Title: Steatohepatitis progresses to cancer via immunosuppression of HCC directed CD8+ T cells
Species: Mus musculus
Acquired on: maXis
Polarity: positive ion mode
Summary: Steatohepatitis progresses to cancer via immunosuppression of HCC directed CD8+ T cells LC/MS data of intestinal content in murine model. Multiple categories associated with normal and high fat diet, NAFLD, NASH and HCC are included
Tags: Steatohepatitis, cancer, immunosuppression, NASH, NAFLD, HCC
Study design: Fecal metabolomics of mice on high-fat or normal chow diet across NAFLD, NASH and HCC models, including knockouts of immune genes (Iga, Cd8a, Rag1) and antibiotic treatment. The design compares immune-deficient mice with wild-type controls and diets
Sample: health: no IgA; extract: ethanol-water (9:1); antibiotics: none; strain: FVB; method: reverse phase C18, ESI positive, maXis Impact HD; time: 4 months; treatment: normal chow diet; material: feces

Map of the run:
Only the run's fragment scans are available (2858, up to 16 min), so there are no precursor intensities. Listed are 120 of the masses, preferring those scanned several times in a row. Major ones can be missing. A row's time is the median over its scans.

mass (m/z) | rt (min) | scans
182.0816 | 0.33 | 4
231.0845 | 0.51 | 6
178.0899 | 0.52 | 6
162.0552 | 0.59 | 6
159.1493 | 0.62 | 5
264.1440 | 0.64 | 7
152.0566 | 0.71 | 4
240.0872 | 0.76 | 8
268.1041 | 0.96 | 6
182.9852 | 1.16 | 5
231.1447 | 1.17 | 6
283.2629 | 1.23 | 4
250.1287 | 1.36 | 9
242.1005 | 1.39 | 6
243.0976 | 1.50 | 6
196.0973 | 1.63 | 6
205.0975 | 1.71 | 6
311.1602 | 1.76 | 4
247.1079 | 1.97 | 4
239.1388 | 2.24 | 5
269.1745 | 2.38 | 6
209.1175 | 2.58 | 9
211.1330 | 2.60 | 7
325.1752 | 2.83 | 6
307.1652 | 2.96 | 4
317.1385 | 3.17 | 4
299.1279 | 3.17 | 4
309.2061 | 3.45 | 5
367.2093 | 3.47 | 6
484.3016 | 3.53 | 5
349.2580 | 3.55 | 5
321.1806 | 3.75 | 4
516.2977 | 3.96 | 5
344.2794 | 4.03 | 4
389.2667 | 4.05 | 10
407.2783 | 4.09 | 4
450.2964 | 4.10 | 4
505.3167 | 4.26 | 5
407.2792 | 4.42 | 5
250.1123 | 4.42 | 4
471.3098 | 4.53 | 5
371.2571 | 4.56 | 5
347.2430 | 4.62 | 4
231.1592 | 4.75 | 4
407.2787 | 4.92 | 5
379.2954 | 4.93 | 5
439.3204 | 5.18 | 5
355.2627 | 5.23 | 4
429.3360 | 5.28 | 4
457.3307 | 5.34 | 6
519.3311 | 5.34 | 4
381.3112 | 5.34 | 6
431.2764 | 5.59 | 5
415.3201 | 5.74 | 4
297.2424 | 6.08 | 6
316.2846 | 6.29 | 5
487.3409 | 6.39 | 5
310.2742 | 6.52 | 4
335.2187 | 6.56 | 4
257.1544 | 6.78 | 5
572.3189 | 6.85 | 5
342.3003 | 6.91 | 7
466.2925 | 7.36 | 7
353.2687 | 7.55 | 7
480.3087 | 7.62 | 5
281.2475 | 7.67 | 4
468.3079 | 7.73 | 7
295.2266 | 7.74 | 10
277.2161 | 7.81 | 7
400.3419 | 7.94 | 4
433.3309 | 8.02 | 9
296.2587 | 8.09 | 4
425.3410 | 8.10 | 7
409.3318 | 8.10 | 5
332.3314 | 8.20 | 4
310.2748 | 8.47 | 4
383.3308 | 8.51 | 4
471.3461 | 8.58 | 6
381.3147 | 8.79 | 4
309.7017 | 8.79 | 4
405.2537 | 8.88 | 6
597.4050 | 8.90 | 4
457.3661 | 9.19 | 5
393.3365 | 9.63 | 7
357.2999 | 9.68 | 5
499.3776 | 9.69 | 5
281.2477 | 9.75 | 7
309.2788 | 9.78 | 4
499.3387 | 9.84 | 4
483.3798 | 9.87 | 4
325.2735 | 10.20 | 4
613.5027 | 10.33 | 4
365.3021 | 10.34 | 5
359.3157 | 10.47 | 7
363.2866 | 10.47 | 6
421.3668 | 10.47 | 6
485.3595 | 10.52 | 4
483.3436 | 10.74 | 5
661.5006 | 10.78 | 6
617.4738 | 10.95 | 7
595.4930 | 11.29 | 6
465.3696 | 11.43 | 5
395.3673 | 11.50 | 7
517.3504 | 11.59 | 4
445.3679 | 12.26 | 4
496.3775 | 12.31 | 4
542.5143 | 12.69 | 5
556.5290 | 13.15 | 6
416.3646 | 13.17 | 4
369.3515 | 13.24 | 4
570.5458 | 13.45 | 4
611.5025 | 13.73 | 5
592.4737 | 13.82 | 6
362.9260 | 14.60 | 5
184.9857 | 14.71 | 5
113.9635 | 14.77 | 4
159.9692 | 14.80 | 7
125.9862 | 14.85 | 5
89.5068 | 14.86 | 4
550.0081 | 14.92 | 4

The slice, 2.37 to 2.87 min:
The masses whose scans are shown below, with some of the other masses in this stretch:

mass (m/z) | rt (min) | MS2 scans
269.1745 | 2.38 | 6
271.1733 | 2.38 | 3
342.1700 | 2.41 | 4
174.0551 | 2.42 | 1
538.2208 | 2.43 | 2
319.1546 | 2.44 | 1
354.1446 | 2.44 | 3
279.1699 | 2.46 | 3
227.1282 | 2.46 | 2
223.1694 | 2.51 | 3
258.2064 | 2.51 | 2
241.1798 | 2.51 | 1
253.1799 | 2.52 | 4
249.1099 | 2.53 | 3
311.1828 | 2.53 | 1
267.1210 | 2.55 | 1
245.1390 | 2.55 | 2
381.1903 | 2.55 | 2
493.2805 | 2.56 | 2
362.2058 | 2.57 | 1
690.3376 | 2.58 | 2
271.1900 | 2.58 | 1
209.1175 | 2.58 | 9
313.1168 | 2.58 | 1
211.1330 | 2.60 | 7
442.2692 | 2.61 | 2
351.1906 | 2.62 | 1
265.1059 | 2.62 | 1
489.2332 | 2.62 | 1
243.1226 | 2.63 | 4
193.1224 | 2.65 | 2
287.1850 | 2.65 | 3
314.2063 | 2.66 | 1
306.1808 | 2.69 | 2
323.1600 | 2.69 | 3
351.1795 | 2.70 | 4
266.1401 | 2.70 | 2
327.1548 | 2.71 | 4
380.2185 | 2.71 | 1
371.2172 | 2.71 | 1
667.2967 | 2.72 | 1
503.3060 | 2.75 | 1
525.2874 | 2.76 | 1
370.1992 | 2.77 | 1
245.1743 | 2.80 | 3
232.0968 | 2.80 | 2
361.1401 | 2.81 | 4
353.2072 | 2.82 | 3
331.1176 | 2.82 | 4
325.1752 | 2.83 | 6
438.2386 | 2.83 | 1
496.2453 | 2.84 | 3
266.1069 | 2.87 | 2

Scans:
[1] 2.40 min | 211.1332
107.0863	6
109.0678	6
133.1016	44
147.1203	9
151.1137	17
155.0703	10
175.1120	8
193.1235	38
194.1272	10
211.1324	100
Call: The ion is C12H19O3+.

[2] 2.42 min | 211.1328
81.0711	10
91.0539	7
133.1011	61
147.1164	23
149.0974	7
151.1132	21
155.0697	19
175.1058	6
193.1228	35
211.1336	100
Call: The ion is C12H19O3+.
Assigned peaks:
211.1336 C12H19O3+ (precursor)
193.1228 C12H17O2+
155.0697 C8H11O3+
147.1164 C11H15+
133.1011 C10H13+
91.0539 C7H7+
Chance of each structure for C12H18O3 [M+H]+:
Jasmonic acid, CCC=CCC1C(=O)CCC1CC(=O)O 0.22
Botryosphaerinone, CCC=CCC1CC(=O)CC1CC(=O)O 0.04
something else 0.74

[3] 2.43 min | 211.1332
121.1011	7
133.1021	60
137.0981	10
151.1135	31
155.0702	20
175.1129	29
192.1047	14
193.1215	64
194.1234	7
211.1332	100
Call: Ion C12H19O3+, likely [M+H]+ of C12H18O3; structure open.
Assigned peaks:
211.1332 C12H19O3+ (precursor)
193.1215 C12H17O2+
155.0702 C8H11O3+
133.1021 C10H13+
121.1011 C9H13+
Chance of each structure for C12H18O3 [M+H]+:
Jasmonic acid, CCC=CCC1C(=O)CCC1CC(=O)O 0.25
Botryosphaerinone, CCC=CCC1CC(=O)CC1CC(=O)O 0.06
2-[2-(3-methylbut-2-enyl)-3-oxocyclopentyl]acetic acid, CC(C)=CCC1C(=O)CCC1CC(=O)O 0.03
something else 0.66

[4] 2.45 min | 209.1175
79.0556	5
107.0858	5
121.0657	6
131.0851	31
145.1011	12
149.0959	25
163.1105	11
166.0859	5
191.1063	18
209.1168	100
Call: Tentatively 12-hydroxyjasmonic acid, O=C(O)CC1CCC(=O)C1CC=CCCO or a related isomer (C12H18O4, [M+H-H2O]+).
Assigned peaks:
209.1168 C12H17O3+ (precursor)
191.1063 C12H15O2+
149.0959 C10H13O+
145.1011 C11H13+
131.0851 C10H11+
121.0657 C8H9O+
107.0858 C8H11+
Chance of each structure for C12H18O4 [M+H-H2O]+:
12-hydroxyjasmonic acid, O=C(O)CC1CCC(=O)C1CC=CCCO 0.22
4'-hydroxyjasmonic acid, CC(O)C=CCC1C(=O)CCC1CC(=O)O 0.06
something else 0.72

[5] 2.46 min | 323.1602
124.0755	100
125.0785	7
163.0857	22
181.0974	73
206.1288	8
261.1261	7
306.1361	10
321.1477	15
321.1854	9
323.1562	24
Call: Ion formula probably C16H23N2O5+.
Assigned peaks:
181.0974 C9H13N2O2+
163.0857 C9H11N2O+
124.0755 C7H10NO+

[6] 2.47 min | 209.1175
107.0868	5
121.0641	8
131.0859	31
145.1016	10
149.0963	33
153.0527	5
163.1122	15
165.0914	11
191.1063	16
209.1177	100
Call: The ion is C12H17O3+.
Assigned peaks:
209.1177 C12H17O3+ (precursor)
191.1063 C12H15O2+
165.0914 C10H13O2+
163.1122 C11H15O+
149.0963 C10H13O+
145.1016 C11H13+
131.0859 C10H11+
121.0641 C8H9O+

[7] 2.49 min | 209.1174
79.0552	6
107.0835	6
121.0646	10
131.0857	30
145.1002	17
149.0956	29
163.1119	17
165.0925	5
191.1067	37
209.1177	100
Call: Tentatively 12-hydroxyjasmonic acid, O=C(O)CC1CCC(=O)C1CC=CCCO or a related isomer (C12H18O4, [M+H-H2O]+).
Assigned peaks:
209.1177 C12H17O3+ (precursor)
191.1067 C12H15O2+
163.1119 C11H15O+
149.0956 C10H13O+
145.1002 C11H13+
131.0857 C10H11+
121.0646 C8H9O+
Chance of each structure for C12H18O4 [M+H-H2O]+:
12-hydroxyjasmonic acid, O=C(O)CC1CCC(=O)C1CC=CCCO 0.22
4'-hydroxyjasmonic acid, CC(O)C=CCC1C(=O)CCC1CC(=O)O 0.06
something else 0.72

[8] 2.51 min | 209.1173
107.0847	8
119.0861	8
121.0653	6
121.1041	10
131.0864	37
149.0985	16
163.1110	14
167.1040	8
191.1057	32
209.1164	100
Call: The ion is C12H17O3+. A better scan would help confirm this.
Assigned peaks:
209.1164 C12H17O3+ (precursor)
191.1057 C12H15O2+
163.1110 C11H15O+
131.0864 C10H11+
121.0653 C8H9O+
119.0861 C9H11+
107.0847 C8H11+

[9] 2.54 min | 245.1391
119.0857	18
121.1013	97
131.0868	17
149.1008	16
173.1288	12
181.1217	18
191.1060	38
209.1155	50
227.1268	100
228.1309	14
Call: Ion formula probably C12H21O5+. Another ion of the same compound would help confirm this.
Assigned peaks:
227.1268 C12H19O4+
191.1060 C12H15O2+
181.1217 C11H17O2+
121.1013 C9H13+
119.0857 C9H11+

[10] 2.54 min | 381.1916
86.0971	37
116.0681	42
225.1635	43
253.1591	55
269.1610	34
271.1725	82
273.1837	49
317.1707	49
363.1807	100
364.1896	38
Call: Precursor loses H2O to 363.1807. Low-mass fragments fit 86.0971 C5H12N+. Commonly read as 86.0971 (leucine or isoleucine immonium), though other structures fit. No confident formula. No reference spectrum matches.

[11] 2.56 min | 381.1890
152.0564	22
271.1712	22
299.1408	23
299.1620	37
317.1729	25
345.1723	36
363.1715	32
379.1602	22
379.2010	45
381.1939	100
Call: Precursor loses CH2O2 + H2O to 317.1729. No confident formula. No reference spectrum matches.

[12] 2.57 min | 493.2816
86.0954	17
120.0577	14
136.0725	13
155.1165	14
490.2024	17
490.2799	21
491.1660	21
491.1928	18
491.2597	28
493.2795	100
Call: The ion is C28H37N4O4+. A better scan would help confirm this.

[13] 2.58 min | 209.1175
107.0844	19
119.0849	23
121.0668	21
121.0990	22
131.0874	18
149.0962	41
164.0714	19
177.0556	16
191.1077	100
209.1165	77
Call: Ion formula probably C12H17O3+.

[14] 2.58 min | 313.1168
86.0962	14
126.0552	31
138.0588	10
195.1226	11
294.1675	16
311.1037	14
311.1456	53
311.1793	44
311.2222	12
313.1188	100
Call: Low-mass fragments fit 126.0552 C6H8NO2+, 86.0962 C5H12N+. Commonly read as 86.0962 (leucine or isoleucine immonium), though other structures fit. No confident formula. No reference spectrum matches.

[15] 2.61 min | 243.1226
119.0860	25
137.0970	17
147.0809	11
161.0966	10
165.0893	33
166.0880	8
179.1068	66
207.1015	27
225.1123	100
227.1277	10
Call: Ion C12H19O5+, likely [M+H]+ of C12H18O5; structure open.
Assigned peaks:
225.1123 C12H17O4+
207.1015 C12H15O3+
179.1068 C11H15O2+
161.0966 C11H13O+
147.0809 C10H11O+
137.0970 C9H13O+
119.0860 C9H11+
Chance of each structure for C12H18O5 [M+H]+:
O=C(O)CCC12CCCCC1(O)OC(=O)CC2 0.10
O=C(O)CCC1(CCC(=O)O)CCCCC1=O 0.09
O=C(O)CCCCC1C(=O)CCC1CC(=O)O (in silico) 0.07
CC1CCC(CC(=O)O)C(CCC(=O)O)C1=O 0.05
3-[3-(2-carboxyethyl)-2-oxocyclohexyl]propanoic acid, O=C(O)CCC1CCCC(CCC(=O)O)C1=O 0.04
something else 0.65

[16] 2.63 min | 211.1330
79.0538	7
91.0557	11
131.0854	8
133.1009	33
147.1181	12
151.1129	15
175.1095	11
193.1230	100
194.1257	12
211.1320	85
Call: The ion is C12H19O3+.
Assigned peaks:
211.1320 C12H19O3+ (precursor)
193.1230 C12H17O2+
133.1009 C10H13+
131.0854 C10H11+
79.0538 C6H7+
Chance of each structure for C12H18O3 [M+H]+:
Jasmonic acid, CCC=CCC1C(=O)CCC1CC(=O)O 0.10
something else 0.90

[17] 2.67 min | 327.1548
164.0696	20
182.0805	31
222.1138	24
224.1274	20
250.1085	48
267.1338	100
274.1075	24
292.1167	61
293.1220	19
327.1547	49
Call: The ion is C15H23N2O6+.
Assigned peaks:
327.1547 C15H23N2O6+ (precursor)
292.1167 C15H18NO5+
274.1075 C15H16NO4+
267.1338 C13H19N2O4+
224.1274 C12H18NO3+
182.0805 C9H12NO3+
164.0696 C9H10NO2+

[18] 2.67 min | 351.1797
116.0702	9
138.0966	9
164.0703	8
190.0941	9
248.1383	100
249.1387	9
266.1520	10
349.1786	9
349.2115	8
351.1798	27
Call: Low-mass fragments fit 116.0702 C5H10NO2+. No confident formula. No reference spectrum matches.

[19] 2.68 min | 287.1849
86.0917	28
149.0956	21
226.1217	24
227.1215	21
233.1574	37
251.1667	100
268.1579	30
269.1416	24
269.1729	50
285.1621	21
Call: No confident formula. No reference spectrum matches.

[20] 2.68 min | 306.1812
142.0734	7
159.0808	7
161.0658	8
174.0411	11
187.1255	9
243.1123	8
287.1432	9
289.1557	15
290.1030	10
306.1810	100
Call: Ion formula probably C16H24N3O3+.

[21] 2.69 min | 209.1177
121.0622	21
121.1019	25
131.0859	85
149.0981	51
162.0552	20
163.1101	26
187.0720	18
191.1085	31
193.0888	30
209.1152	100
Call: Low-mass fragments fit 131.0859 C10H11+, 121.1019 C9H13+. No confident formula. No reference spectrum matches.

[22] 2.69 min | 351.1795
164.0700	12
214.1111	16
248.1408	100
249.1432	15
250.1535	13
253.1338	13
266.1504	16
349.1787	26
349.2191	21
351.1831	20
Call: No confident formula. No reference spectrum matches.

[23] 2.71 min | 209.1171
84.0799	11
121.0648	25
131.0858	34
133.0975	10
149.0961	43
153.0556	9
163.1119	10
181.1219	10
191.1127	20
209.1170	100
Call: Precursor loses CO to 181.1219, CH2O2 to 163.1119, C4H8 to 153.0556, C2H4O2 to 149.0961. Low-mass fragments fit 163.1119 C11H15O+, 149.0961 C10H13O+, 131.0858 C10H11+, 121.0648 C8H9O+. No confident formula. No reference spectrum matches.

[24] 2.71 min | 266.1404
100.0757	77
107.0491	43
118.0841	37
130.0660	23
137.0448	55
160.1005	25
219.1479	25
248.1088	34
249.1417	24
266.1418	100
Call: Low-mass fragments fit 107.0491 C7H7O+, 100.0757 C5H10NO+. No confident formula. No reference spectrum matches.

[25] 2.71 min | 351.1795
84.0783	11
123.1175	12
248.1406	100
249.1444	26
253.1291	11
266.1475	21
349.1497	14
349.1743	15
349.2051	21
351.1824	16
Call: No confident formula. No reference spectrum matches.

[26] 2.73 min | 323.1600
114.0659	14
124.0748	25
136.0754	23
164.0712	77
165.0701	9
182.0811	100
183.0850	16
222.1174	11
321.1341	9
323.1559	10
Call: Ion formula probably C16H23N2O5+.
Assigned peaks:
182.0811 C9H12NO3+
165.0701 C13H9+
164.0712 C9H10NO2+
136.0754 C8H10NO+
124.0748 C7H10NO+

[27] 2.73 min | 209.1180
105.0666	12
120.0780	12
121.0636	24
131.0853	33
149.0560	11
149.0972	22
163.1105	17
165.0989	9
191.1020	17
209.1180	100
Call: Precursor loses C2H4O2 to 149.0972. Low-mass fragments fit 131.0853 C10H11+. No confident formula. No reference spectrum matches.

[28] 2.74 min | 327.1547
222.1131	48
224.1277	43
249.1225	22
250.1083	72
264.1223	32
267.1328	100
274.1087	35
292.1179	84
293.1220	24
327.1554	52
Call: Ion formula probably C15H23N2O6+.
Assigned peaks:
327.1554 C15H23N2O6+ (precursor)
292.1179 C15H18NO5+
267.1328 C13H19N2O4+
264.1223 C14H18NO4+
250.1083 C13H16NO4+
249.1225 C13H17N2O3+
224.1277 C12H18NO3+
222.1131 C12H16NO3+

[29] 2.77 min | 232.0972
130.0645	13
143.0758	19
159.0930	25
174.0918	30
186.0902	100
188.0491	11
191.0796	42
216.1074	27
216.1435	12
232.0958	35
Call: Ion formula probably C13H14NO3+.

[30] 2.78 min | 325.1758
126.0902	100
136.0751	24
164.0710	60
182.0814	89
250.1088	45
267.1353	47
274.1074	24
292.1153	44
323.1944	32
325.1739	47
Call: Ion formula probably C16H25N2O5+. Another ion of the same compound would help confirm this.

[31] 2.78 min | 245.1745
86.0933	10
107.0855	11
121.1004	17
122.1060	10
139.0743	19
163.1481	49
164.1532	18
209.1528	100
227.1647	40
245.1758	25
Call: The ion is C13H25O4+.
Assigned peaks:
245.1758 C13H25O4+ (precursor)
227.1647 C13H23O3+
209.1528 C13H21O2+
163.1481 C12H19+
121.1004 C9H13+
107.0855 C8H11+

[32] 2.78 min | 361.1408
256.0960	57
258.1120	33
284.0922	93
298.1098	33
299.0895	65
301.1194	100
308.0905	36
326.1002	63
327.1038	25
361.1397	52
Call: Ion formula probably C18H21N2O6+. A better scan would help confirm this.
Assigned peaks:
361.1397 C18H21N2O6+ (precursor)
308.0905 C18H14NO4+
301.1194 C16H17N2O4+
284.0922 C16H14NO4+
258.1120 C15H16NO3+
256.0960 C15H14NO3+

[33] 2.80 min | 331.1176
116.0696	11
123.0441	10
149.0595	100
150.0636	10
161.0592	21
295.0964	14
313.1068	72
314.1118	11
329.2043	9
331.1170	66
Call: Ion formula probably C18H19O6+. A better scan would help confirm this.
Assigned peaks:
331.1170 C18H19O6+ (precursor)
313.1068 C18H17O5+
295.0964 C18H15O4+
161.0592 C10H9O2+
149.0595 C9H9O2+
123.0441 C7H7O2+

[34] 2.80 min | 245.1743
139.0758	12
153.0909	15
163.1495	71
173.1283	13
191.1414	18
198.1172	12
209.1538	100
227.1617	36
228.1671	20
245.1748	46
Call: Ion C13H25O4+, likely [M+H]+ of C13H24O4; structure open.

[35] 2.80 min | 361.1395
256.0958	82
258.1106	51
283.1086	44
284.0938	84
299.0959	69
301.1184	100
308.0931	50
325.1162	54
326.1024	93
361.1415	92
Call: Ion formula probably C18H21N2O6+.
Assigned peaks:
361.1415 C18H21N2O6+ (precursor)
326.1024 C18H16NO5+
308.0931 C18H14NO4+
301.1184 C16H17N2O4+
283.1086 C16H15N2O3+
258.1106 C12H18O6+•
256.0958 C15H14NO3+

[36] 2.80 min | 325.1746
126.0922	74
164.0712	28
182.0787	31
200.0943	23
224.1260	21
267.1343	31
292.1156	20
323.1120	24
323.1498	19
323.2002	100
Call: Ion formula probably C16H25N2O5+. A better scan would help confirm this.

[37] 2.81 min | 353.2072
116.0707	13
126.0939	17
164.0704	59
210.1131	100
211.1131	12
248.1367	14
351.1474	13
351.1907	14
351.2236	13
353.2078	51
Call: Ion formula probably C18H29N2O5+. This spectrum alone may not be enough to confirm it.
Assigned peaks:
353.2078 C18H29N2O5+ (precursor)
210.1131 C11H16NO3+
164.0704 C9H10NO2+
116.0707 C5H10NO2+

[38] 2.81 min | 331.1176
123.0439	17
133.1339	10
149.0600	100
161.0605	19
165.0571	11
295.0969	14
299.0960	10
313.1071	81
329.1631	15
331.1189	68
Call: Ion C18H19O6+, likely [M+H]+ of C18H18O6; structure open.
Assigned peaks:
331.1189 C18H19O6+ (precursor)
313.1071 C18H17O5+
295.0969 C18H15O4+
161.0605 C10H9O2+
149.0600 C9H9O2+
123.0439 C7H7O2+

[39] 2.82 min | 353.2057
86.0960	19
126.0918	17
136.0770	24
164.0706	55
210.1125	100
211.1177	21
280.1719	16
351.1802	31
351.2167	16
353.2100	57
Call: Low-mass fragments fit 126.0918 C7H12NO+, 86.0960 C5H12N+. Commonly read as 86.0960 (leucine or isoleucine immonium), though other structures fit. No confident formula. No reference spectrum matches.

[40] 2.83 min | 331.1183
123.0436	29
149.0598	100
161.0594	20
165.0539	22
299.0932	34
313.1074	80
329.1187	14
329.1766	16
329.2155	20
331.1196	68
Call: Precursor loses H2O to 313.1074, CH4O to 299.0932. Formula candidates: C19H15N4O2+, score 0.48. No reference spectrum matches.

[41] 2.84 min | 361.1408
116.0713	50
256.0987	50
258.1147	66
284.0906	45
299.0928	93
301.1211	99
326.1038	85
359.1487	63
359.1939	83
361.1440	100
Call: Precursor loses H2O + NH3 to 326.1038. Low-mass fragments fit 116.0713 C5H10NO2+. No confident formula. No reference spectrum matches.

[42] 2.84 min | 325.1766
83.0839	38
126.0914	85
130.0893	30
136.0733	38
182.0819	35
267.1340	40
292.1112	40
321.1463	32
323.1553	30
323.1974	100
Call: Ion formula probably C16H25N2O5+. A better scan would help confirm this.

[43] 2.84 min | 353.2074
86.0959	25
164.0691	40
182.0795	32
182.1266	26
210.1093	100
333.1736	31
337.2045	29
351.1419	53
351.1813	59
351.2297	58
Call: Low-mass fragments fit 86.0959 C5H12N+. Commonly read as 86.0959 (leucine or isoleucine immonium), though other structures fit. No confident formula. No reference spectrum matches.

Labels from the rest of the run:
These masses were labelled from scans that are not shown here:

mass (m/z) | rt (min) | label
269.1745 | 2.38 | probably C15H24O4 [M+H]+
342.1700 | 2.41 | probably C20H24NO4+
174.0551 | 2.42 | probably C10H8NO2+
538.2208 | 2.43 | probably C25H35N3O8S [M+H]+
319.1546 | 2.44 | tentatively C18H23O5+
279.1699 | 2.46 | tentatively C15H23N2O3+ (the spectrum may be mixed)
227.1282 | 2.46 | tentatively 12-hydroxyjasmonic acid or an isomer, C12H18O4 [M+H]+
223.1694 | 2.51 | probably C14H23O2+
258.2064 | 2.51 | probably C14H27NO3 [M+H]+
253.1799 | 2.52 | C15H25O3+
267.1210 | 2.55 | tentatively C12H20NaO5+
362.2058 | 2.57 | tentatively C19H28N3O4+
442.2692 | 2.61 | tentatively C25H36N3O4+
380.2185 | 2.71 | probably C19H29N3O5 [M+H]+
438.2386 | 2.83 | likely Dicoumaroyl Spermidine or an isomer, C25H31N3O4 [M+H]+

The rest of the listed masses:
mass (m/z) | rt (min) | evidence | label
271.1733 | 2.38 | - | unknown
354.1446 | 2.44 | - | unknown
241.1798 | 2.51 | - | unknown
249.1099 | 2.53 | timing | probably [M+Na]+ of the molecule that gives 227.1282 (tentatively 12-hydroxyjasmonic acid or an isomer)
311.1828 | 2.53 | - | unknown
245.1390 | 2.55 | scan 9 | tentatively C12H21O5+
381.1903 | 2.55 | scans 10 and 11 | unknown
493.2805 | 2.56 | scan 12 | probably C28H37N4O4+
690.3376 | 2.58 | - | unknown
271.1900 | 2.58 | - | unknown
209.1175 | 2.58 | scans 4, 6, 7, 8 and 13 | tentatively 12-hydroxyjasmonic acid or an isomer, C12H18O4 [M+H-H2O]+
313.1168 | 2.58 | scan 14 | unknown
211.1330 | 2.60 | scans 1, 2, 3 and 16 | probably C12H18O3 [M+H]+
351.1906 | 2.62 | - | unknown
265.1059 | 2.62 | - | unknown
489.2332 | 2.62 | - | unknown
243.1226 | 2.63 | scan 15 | probably C12H18O5 [M+H]+
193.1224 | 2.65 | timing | probably [M+H-H2O]+ of the molecule that gives 211.1330 (C12H18O3)
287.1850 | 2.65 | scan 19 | unknown
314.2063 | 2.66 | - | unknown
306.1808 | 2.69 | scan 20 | tentatively C16H24N3O3+
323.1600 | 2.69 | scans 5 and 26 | tentatively C16H23N2O5+
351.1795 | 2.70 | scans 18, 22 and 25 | unknown
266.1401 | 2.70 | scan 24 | unknown
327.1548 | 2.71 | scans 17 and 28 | C15H23N2O6+
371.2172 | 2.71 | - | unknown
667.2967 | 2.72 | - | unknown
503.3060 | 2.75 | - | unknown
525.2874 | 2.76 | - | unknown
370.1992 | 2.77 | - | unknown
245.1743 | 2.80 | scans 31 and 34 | probably C13H24O4 [M+H]+
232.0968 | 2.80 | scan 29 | tentatively C13H14NO3+
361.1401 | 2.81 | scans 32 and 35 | tentatively C18H21N2O6+
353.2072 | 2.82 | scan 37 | tentatively C18H29N2O5+
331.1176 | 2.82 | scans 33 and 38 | probably C18H18O6 [M+H]+
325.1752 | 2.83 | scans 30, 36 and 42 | tentatively C16H25N2O5+
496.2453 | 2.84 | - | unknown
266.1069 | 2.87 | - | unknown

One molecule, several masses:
- At 2.46 min, 2 masses probably come from one molecule, tentatively 12-hydroxyjasmonic acid or an isomer (C12H18O4): 227.1282 [M+H]+ and 249.1099 [M+Na]+.
- At 2.60 min, 2 masses probably come from one molecule, C12H18O3: 211.1330 [M+H]+ and 193.1224 [M+H-H2O]+.